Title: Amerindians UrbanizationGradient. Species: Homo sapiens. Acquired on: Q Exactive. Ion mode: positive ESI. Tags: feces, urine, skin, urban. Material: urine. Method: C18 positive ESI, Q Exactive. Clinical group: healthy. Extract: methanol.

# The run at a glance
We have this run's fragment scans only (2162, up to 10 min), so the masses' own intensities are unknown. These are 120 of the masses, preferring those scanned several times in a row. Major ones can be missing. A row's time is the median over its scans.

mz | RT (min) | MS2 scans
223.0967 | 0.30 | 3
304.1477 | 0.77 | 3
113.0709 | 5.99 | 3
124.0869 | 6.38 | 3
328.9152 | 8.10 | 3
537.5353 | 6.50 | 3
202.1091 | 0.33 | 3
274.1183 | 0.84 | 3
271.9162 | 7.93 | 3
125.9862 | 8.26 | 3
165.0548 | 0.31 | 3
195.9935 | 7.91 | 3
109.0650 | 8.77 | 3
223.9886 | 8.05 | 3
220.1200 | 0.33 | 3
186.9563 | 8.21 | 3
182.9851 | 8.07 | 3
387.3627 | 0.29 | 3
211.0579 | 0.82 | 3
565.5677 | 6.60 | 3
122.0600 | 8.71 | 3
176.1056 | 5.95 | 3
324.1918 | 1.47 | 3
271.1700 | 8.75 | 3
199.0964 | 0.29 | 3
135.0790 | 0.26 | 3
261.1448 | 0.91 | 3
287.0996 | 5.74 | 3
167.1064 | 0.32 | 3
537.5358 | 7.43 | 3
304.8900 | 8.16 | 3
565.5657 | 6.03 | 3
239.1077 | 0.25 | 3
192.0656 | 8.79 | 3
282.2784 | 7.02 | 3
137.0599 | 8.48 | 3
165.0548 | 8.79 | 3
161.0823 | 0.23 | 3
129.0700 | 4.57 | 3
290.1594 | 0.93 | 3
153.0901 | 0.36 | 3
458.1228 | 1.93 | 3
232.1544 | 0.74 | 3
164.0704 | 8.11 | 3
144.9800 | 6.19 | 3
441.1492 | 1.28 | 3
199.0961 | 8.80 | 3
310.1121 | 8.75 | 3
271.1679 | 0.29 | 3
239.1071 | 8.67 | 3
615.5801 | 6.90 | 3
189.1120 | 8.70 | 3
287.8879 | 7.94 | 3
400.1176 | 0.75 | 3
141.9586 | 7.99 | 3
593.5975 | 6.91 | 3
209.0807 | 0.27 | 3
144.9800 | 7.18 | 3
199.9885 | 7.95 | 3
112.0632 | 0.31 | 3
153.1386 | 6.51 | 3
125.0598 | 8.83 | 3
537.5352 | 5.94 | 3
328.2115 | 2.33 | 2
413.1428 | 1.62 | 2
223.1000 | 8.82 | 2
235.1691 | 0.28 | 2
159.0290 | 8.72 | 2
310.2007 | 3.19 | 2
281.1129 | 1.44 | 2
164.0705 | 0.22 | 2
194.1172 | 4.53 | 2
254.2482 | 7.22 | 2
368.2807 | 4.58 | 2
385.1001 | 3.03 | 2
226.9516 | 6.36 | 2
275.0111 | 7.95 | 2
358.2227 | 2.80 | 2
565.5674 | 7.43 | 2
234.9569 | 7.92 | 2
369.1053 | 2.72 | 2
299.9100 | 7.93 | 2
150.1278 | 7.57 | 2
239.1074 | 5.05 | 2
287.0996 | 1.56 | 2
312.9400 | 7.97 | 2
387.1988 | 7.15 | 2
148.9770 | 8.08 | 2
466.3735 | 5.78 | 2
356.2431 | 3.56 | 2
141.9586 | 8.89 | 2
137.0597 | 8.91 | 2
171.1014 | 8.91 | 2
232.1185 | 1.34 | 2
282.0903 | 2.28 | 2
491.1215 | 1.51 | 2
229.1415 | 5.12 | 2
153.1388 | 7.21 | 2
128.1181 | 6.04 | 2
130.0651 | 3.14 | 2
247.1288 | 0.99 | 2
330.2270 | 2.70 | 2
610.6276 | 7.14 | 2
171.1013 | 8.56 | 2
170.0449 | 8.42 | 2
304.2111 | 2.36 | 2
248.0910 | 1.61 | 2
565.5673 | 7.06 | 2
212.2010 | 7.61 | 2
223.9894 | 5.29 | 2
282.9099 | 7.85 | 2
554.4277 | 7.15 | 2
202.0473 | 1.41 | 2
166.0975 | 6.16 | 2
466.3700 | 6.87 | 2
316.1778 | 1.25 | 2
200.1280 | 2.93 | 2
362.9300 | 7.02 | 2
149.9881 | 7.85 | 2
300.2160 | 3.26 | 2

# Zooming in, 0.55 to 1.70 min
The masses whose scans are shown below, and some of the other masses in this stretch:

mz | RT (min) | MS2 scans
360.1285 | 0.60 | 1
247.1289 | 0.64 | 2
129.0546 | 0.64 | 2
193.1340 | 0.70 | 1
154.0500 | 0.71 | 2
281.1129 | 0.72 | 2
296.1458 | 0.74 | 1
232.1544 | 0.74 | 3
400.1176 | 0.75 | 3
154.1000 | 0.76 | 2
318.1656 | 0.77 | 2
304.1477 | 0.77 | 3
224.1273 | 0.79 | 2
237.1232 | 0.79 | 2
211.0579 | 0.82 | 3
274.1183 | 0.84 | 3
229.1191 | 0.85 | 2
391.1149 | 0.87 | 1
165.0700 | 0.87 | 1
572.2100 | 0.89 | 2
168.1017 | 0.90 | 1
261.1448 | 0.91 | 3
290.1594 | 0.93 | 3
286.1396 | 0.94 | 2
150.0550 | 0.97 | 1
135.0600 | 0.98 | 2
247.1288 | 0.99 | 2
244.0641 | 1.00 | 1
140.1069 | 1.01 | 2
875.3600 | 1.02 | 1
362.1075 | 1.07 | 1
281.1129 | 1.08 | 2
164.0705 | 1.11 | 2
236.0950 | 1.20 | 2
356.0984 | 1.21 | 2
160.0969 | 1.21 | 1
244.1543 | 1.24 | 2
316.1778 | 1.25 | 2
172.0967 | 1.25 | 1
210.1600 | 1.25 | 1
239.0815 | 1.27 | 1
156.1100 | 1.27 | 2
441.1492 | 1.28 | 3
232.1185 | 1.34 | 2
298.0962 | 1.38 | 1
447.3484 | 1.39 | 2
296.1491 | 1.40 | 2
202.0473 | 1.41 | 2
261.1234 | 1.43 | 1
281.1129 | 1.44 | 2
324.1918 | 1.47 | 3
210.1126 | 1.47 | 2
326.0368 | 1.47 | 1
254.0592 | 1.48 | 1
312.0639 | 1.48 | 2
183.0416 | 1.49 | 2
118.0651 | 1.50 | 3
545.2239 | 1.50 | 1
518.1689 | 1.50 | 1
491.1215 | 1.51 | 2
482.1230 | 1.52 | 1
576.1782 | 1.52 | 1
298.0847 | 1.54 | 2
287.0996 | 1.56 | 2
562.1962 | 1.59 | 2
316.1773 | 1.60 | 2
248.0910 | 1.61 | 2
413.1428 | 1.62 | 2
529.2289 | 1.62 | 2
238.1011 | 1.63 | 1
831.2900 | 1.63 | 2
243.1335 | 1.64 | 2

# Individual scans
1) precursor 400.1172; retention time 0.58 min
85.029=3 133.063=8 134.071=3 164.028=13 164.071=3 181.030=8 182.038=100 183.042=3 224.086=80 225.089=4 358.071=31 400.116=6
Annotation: Tentative formulas, best first: C16H22N3O7S+ 0.43. Neutral losses: C3H6 to 358.071, C6H8O6 to 224.086.

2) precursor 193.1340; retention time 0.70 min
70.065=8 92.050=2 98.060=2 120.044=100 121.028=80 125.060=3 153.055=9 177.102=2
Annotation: Small ions: 70.065 C4H8N+.

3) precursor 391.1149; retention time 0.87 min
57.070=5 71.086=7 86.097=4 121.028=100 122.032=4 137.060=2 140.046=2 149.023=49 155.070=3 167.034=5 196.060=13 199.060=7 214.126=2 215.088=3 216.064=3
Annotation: Composition C18H19N2O8+; not identified further.
Peak assignments: m/z 199.060 C9H11O5+ (C9H8N2O3 lost) | m/z 196.060 C9H10NO4+ (C9H9NO4 lost) | m/z 167.034 C8H7O4+ | m/z 149.023 C8H5O3+ | m/z 121.028 C7H5O2+ | m/z 71.086 C5H11+ | m/z 57.070 C4H9+

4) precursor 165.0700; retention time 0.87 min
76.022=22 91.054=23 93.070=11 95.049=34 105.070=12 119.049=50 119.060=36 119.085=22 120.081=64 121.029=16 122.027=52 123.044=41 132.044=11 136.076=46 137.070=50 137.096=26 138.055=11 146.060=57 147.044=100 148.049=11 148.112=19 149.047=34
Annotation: No annotation.

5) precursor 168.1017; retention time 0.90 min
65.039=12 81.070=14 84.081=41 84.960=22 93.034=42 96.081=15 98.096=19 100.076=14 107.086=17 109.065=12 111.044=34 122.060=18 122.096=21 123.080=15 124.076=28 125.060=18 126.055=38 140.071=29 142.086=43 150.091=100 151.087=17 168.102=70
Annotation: Composition C9H14NO2+; not identified further.
Peak assignments: m/z 168.102 C9H14NO2+ (precursor) | m/z 150.091 C9H12NO+ (H2O lost) | m/z 142.086 C7H12NO2+ (C2H2 lost) | m/z 140.071 C7H10NO2+ (C2H4 lost) | m/z 126.055 C6H8NO2+ (C3H6 lost) | m/z 125.060 C7H9O2+ (C2H5N lost) | m/z 124.076 C7H10NO+ (C2H4O lost) | m/z 123.080 C8H11O+ (CH3NO lost) | m/z 122.096 C8H12N+ (CH2O2 lost) | m/z 122.060 C7H8NO+ (C2H6O lost) | m/z 111.044 C6H7O2+ (C3H7N lost) | m/z 109.065 C7H9O+ (C2H5NO lost) | m/z 107.086 C8H11+ (CH3NO2 lost) | m/z 100.076 C5H10NO+ (C4H4O lost) | m/z 98.096 C6H12N+ (C3H2O2 lost) | m/z 96.081 C6H10N+ (C3H4O2 lost) | m/z 93.034 C6H5O+ (C3H9NO lost) | m/z 84.081 C5H10N+ (C4H4O2 lost) | m/z 81.070 C6H9+ (C3H5NO2 lost) | m/z 65.039 C5H5+ (C4H9NO2 lost)

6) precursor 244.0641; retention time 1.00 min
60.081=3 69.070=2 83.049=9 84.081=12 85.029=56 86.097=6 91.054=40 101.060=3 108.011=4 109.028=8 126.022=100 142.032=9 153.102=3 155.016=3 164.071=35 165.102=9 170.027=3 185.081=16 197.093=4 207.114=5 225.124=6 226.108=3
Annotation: Likely formula C10H13NO4S ([M+H]+, ion C10H14NO4S+).
Peak assignments: m/z 185.081 C9H13O4+ (CHNS lost) | m/z 164.071 C9H10NO2+ (CH4O2S lost) | m/z 142.032 C6H8NOS+ (C4H6O3 lost) | m/z 126.022 C2H8NO3S+ (C8H6O lost) | m/z 109.028 C6H5O2+ (C4H9NO2S lost) | m/z 108.011 C2H6NO2S+ (C8H8O2 lost) | m/z 91.054 C7H7+ (C3H7NO4S lost) | m/z 85.029 C4H5O2+ (C6H9NO2S lost) | m/z 84.081 C5H10N+ (C5H4O4S lost) | m/z 83.049 C5H7O+ (C5H7NO3S lost)
Ranked candidates for C10H13NO4S [M+H]+: 0.45 phenylacetyltaurine, O=C(Cc1ccccc1)NCCS(=O)(=O)O | 0.55 something else

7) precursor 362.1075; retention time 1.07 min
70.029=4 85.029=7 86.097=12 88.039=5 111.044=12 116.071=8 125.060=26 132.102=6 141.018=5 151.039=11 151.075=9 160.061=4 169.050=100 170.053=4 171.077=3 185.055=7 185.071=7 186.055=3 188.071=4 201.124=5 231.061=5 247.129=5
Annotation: Likely formula C14H16O10 ([M+NH4]+, ion C14H20NO10+).
Peak assignments: m/z 188.071 C11H10NO2+ | m/z 169.050 C8H9O4+ (C6H11NO6 lost) | m/z 151.075 C9H11O2+ | m/z 151.039 C8H7O3+ | m/z 141.018 C6H5O4+ | m/z 125.060 C7H9O2+ | m/z 111.044 C6H7O2+ | m/z 85.029 C4H5O2+

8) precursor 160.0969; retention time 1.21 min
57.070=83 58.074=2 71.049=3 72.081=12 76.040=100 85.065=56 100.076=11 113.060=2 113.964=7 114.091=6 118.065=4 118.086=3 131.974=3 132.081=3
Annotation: Level 3: related to the [M+H]+ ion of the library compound, CCCCC(=O)NCCC(=O)O, with -CH2 (-14.0157 Da). Likely C7H13NO3, observed as [M+H]+. The scaffold is a hypothesis.
Peak assignments: m/z 118.086 C5H12NO2+ (C2H2O lost) | m/z 114.091 C6H12NO+ (CH2O2 lost) | m/z 100.076 C5H10NO+ (C2H4O2 lost) | m/z 85.065 C5H9O+ (C2H5NO2 lost) | m/z 76.040 C2H6NO2+ (C5H8O lost) | m/z 71.049 C4H7O+ (C3H7NO2 lost) | m/z 57.070 C4H9+ (C3H5NO3 lost)

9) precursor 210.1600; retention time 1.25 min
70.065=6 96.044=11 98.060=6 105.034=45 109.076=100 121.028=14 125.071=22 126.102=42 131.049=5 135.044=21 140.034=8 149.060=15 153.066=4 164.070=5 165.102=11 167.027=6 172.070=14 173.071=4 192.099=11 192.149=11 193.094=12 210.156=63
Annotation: Tentative formulas, best first: C11H20N3O+ 0.86. The first would be C11H19N3O as [M+H]+. Assuming C11H20N3O+: fragment formulas: 192.149 C11H18N3+, 165.102 C9H13N2O+, 126.102 C6H12N3+, 125.071 C6H9N2O+, 109.076 C6H9N2+, 105.034 C7H5O+, 98.060 C5H8NO+, 96.044 C5H6NO+, 70.065 C4H8N+. Neutral losses: H2O to 192.149, C2H7N to 165.102.

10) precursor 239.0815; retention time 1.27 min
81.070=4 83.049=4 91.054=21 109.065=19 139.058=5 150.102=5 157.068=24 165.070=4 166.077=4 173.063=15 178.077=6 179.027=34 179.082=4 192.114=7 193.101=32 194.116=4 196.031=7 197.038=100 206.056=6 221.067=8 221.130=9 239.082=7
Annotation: Small ions: 109.065 C7H9O+, 91.054 C7H7+.

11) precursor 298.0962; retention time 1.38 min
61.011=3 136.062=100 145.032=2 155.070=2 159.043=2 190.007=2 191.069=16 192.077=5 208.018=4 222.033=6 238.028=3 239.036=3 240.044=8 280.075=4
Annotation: Level 3: C11H15N5O3S | [M+H]+ | 5'-methylthioadenosine or isomer | c1nc(N)c2ncn(C3OC(CSC)C(O)C3O)c2n1.
Peak assignments: m/z 145.032 C6H9O2S+ (C5H7N5O lost) | m/z 136.062 C5H6N5+ (C6H10O3S lost) | m/z 61.011 C2H5S+

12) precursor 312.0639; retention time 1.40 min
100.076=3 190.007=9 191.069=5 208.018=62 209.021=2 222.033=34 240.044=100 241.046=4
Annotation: Likely formula C12H13N3O5S ([M+H]+, ion C12H14N3O5S+). Class: Benzimidazoles.
Peak assignments: m/z 240.044 C9H10N3O3S+ (C3H4O2 lost) | m/z 222.033 C9H8N3O2S+ (C3H6O3 lost) | m/z 208.018 C8H6N3O2S+ (C4H8O3 lost)
Ranked candidates for C12H13N3O5S [M+H]+: 0.21 COC(=O)Nc1nc2ccc(S(=O)CCC(=O)O)cc2[nH]1 (in silico) | 0.79 something else

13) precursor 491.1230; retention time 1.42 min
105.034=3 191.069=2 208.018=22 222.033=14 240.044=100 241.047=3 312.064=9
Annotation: Tentative formulas, best first: C21H23N4O8S+ 0.15.

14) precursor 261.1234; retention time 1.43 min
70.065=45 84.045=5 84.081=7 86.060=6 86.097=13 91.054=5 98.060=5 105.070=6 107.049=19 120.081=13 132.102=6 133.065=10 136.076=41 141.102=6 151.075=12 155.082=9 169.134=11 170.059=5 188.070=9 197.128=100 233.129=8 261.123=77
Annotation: Tentative: cyclo(tyrosyl-prolyl) (C14H16N2O3, [M+H]+), O=C1NC(Cc2ccc(O)cc2)C(=O)N2CCCC12, or a close isomer. (Organic acids and derivatives > Carboxylic acids and derivatives).
Peak assignments: m/z 261.123 C14H17N2O3+ (precursor) | m/z 155.082 C7H11N2O2+ (C7H6O lost) | m/z 141.102 C7H13N2O+ (C7H4O2 lost) | m/z 136.076 C8H10NO+ (C6H7NO2 lost) | m/z 120.081 C8H10N+ (C6H7NO3 lost) | m/z 107.049 C7H7O+ (C7H10N2O2 lost) | m/z 84.045 C4H6NO+ (C10H11NO2 lost) | m/z 70.065 C4H8N+ (C10H9NO3 lost)

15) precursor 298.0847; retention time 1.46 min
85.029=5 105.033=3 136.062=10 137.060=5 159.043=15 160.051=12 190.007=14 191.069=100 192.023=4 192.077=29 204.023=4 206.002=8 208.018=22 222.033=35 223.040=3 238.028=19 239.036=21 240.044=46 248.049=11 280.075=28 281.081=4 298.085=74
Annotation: Likely formula C12H15N3O4S ([M+H]+, ion C12H16N3O4S+). Class: Benzimidazoles.
Peak assignments: m/z 298.085 C12H16N3O4S+ (precursor) | m/z 280.075 C12H14N3O3S+ (H2O lost) | m/z 248.049 C11H10N3O2S+ | m/z 240.044 C9H10N3O3S+ (C3H6O lost) | m/z 239.036 C9H9N3O3S+• | m/z 238.028 C9H8N3O3S+ (C3H8O lost) | m/z 222.033 C9H8N3O2S+ (C3H8O2 lost) | m/z 208.018 C8H6N3O2S+ (C4H10O2 lost) | m/z 204.023 C9H6N3OS+ | m/z 192.077 C9H10N3O2+ (C3H6O2S lost) | m/z 191.069 C9H9N3O2+• | m/z 160.051 C8H6N3O+ (C4H10O3S lost) | m/z 159.043 C8H5N3O+• | m/z 137.060 C8H9O2+ (C4H7N3O2S lost) | m/z 85.029 C4H5O2+
Ranked candidates for C12H15N3O4S [M+H]+: 0.22 Albendazole Sulfone, CCCS(=O)(=O)c1ccc2nc(NC(=O)OC)[nH]c2c1 | 0.07 COC(=O)Nc1nc2ccc(S(=O)CCCO)cc2[nH]1 (in silico) | 0.05 COC(=O)Nc1nc2ccc(S(=O)CC(C)O)cc2[nH]1 (in silico) | 0.66 something else

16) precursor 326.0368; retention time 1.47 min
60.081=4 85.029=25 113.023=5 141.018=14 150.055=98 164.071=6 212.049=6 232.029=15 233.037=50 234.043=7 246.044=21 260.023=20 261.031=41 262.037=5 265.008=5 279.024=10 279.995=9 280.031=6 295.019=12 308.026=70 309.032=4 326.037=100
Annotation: Likely Urothion, CSc1c(C(O)CO)sc2nc3nc(N)[nH]c(=O)c3nc12 (C11H11N5O3S2, [M+H]+).
Peak assignments: m/z 326.037 C11H12N5O3S2+ (precursor) | m/z 308.026 C11H10N5O2S2+ (H2O lost) | m/z 295.019 C10H9N5O2S2+• | m/z 280.031 C10H10N5OS2+ (CH2O2 lost) | m/z 279.995 C9H6N5O2S2+ (C2H6O lost) | m/z 261.031 C10H7N5O2S+• | m/z 260.023 C10H6N5O2S+ | m/z 246.044 C10H8N5OS+ (CH4O2S lost) | m/z 233.037 C9H7N5OS+• | m/z 232.029 C9H6N5OS+ (C2H6O2S lost) | m/z 212.049 C8H10N3O2S+ (C3H2N2OS lost) | m/z 164.071 C9H10NO2+ (C2H2N4OS2 lost) | m/z 150.055 C8H8NO2+ (C3H4N4OS2 lost) | m/z 113.023 C5H5O3+ | m/z 85.029 C4H5O2+
Ranked candidates for C11H11N5O3S2 [M+H]+: 0.76 Urothion, CSc1c(C(O)CO)sc2nc3nc(N)[nH]c(=O)c3nc12 | 0.24 something else

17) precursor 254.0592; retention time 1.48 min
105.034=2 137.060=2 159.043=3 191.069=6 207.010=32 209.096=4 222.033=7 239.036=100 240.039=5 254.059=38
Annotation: Tentative composition C10H12N3O3S+.
Peak assignments: m/z 254.059 C10H12N3O3S+ (precursor) | m/z 239.036 C9H9N3O3S+• | m/z 222.033 C9H8N3O2S+ (CH4O lost) | m/z 207.010 C8H5N3O2S+•

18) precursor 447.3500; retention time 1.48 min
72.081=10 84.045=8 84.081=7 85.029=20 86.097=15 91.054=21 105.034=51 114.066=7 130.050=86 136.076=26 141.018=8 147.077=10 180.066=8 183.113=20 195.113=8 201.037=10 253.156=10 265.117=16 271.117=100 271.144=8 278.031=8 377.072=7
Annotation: Small ions: 147.077 C5H11N2O3+, 136.076 C8H10NO+, 130.050 C5H8NO3+, 114.066 C4H8N3O+, 91.054 C7H7+, 86.097 C5H12N+, 85.029 C4H5O2+, 84.081 C5H10N+, 84.045 C4H6NO+, 72.081 C4H10N+.

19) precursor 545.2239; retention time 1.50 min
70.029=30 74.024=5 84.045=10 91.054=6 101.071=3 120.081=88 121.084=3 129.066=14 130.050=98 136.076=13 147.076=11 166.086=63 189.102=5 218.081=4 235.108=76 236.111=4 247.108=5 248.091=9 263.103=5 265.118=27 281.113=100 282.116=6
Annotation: Tentative composition C26H33N4O9+.
Peak assignments: m/z 281.113 C13H17N2O5+ | m/z 265.118 C13H17N2O4+ | m/z 263.103 C13H15N2O4+ | m/z 248.091 C13H14NO4+ | m/z 247.108 C13H15N2O3+ | m/z 235.108 C12H15N2O3+ | m/z 218.081 C12H12NO3+ | m/z 189.102 C11H13N2O+ | m/z 166.086 C9H12NO2+ | m/z 147.076 C5H11N2O3+ | m/z 136.076 C8H10NO+ | m/z 130.050 C5H8NO3+ | m/z 129.066 C5H9N2O2+ | m/z 120.081 C8H10N+ | m/z 91.054 C7H7+ | m/z 84.045 C4H6NO+ | m/z 74.024 C2H4NO2+ | m/z 70.029 C3H4NO+

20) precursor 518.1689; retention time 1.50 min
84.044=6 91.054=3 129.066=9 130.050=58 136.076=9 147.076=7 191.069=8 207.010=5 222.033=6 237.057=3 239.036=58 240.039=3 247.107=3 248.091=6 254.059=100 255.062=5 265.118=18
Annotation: Tentative formulas, best first: C23H28N5O7S+ 0.16. Small ions: 147.076 C5H11N2O3+, 130.050 C5H8NO3+, 129.066 C5H9N2O2+, 84.044 C4H6NO+.

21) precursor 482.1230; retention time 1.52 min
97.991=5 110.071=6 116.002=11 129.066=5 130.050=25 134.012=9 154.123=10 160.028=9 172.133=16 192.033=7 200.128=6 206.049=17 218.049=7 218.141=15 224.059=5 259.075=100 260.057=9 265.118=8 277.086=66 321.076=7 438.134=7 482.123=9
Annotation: Small ions: 130.050 C5H8NO3+, 110.071 C5H8N3+.

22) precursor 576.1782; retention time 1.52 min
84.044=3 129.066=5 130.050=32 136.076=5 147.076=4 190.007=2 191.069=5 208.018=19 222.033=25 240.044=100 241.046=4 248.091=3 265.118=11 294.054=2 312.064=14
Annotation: Small ions: 130.050 C5H8NO3+, 129.066 C5H9N2O2+.

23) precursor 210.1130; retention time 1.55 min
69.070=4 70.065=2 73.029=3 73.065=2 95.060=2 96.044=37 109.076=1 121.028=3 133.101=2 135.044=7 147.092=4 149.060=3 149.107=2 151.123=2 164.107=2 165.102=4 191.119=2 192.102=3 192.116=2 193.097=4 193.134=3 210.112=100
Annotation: Likely formula C11H15NO3 ([M+H]+, ion C11H16NO3+). This scan alone may not settle the call.
Peak assignments: m/z 210.112 C11H16NO3+ (precursor) | m/z 192.102 C11H14NO2+ (H2O lost) | m/z 164.107 C10H14NO+ (CH2O2 lost) | m/z 149.060 C9H9O2+ (C2H7NO lost) | m/z 135.044 C8H7O2+ (C3H9NO lost) | m/z 133.101 C10H13+ (CH3NO3 lost) | m/z 121.028 C7H5O2+ (C4H11NO lost) | m/z 96.044 C5H6NO+ (C6H10O2 lost) | m/z 73.065 C4H9O+ (C7H7NO2 lost) | m/z 73.029 C3H5O2+ (C8H11NO lost) | m/z 70.065 C4H8N+ (C7H8O3 lost) | m/z 69.070 C5H9+ (C6H7NO3 lost)

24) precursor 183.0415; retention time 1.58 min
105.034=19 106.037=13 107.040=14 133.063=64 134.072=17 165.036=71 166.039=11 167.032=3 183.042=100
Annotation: Composition C10H8NaO2+; not identified further. This ion alone may not settle the call.

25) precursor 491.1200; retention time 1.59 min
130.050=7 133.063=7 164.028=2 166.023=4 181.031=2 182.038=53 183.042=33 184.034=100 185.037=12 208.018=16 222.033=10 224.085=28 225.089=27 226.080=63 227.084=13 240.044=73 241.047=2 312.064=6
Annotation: Small ions: 130.050 C5H8NO3+.

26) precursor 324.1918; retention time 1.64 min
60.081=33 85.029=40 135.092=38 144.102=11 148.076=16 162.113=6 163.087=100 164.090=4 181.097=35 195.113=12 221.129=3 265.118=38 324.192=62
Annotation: Tentative composition C16H26N3O4+.
Peak assignments: m/z 324.192 C16H26N3O4+ (precursor) | m/z 265.118 C13H17N2O4+ (C3H9N lost) | m/z 195.113 C10H15N2O2+ (C6H11NO2 lost) | m/z 181.097 C9H13N2O2+ (C7H13NO2 lost) | m/z 163.087 C9H11N2O+ (C7H15NO3 lost) | m/z 162.113 C7H16NO3+ (C9H10N2O lost) | m/z 148.076 C9H10NO+ (C7H16N2O3 lost) | m/z 144.102 C7H14NO2+ (C9H12N2O2 lost) | m/z 135.092 C8H11N2+ (C8H15NO4 lost) | m/z 85.029 C4H5O2+ | m/z 60.081 C3H10N+

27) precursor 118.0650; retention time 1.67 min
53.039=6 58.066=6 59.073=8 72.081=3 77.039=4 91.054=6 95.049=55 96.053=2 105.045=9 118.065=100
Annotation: Tentative composition C8H8N+.

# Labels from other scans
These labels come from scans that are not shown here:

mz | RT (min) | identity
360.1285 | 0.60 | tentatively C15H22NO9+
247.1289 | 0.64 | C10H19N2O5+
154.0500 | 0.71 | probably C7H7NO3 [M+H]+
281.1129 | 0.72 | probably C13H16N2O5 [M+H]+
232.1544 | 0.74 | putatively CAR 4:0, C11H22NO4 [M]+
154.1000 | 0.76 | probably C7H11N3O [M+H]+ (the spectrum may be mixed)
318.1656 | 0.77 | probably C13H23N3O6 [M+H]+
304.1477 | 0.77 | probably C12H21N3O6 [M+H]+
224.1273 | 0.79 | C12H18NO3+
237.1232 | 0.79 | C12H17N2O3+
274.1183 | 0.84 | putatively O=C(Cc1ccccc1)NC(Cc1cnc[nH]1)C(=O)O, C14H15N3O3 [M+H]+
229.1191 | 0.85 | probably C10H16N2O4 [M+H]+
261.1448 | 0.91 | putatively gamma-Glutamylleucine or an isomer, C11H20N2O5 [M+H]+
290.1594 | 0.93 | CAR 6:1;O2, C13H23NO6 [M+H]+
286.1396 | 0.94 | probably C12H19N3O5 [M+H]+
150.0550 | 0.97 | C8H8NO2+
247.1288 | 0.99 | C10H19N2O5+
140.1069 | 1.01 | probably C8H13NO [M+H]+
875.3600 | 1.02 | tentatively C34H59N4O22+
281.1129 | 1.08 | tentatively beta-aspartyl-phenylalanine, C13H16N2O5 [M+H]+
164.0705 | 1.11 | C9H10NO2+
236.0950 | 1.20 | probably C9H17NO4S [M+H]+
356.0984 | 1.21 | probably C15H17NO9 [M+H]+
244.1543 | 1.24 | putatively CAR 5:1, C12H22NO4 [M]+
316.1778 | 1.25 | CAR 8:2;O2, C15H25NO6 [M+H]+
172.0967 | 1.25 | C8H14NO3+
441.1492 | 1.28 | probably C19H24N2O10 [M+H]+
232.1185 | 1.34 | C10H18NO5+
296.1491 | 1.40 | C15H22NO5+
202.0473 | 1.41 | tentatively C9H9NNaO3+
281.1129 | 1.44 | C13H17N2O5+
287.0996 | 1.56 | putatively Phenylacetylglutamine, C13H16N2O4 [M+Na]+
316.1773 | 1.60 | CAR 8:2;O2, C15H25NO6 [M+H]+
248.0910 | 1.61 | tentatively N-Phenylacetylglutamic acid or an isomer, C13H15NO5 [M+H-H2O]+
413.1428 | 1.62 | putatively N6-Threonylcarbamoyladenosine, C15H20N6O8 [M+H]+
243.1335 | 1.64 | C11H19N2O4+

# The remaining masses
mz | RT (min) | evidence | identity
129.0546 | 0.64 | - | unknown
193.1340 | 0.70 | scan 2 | unknown
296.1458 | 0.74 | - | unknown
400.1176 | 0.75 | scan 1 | unknown
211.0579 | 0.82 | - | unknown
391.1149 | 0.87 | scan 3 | C18H19N2O8+
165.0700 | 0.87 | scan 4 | unknown
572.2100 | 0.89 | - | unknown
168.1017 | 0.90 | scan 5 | C9H14NO2+
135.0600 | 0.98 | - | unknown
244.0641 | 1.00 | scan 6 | probably C10H13NO4S [M+H]+
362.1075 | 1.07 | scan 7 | probably C14H16O10 [M+NH4]+
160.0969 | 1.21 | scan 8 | probably C7H13NO3 [M+H]+
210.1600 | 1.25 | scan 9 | unknown
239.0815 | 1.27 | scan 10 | unknown
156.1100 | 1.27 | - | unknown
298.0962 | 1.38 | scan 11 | tentatively 5'-methylthioadenosine or an isomer, C11H15N5O3S [M+H]+
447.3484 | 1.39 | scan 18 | unknown
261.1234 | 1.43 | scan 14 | tentatively cyclo(tyrosyl-prolyl) or an isomer, C14H16N2O3 [M+H]+
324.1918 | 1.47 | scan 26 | tentatively C16H26N3O4+
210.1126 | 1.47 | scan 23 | probably C11H15NO3 [M+H]+
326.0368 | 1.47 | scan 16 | likely Urothion, C11H11N5O3S2 [M+H]+
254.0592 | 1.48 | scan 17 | tentatively C10H12N3O3S+
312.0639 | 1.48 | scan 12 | probably C12H13N3O5S [M+H]+
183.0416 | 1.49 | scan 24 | probably C10H8NaO2+
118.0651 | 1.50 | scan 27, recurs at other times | tentatively C8H8N+ (perhaps background, or a peak's tail)
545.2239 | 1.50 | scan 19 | tentatively C26H33N4O9+
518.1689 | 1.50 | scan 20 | unknown
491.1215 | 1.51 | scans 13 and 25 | unknown
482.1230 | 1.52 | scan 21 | unknown
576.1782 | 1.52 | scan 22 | unknown
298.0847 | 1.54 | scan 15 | probably C12H15N3O4S [M+H]+
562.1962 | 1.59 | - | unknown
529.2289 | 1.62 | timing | probably [2M+H]+ of the molecule that gives 287.0996 (putatively Phenylacetylglutamine)
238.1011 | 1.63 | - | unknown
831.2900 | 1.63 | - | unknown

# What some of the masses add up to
- At 1.56 min, 2 masses probably come from one molecule, putatively Phenylacetylglutamine (C13H16N2O4): 287.0996 [M+Na]+ and 529.2289 [2M+H]+.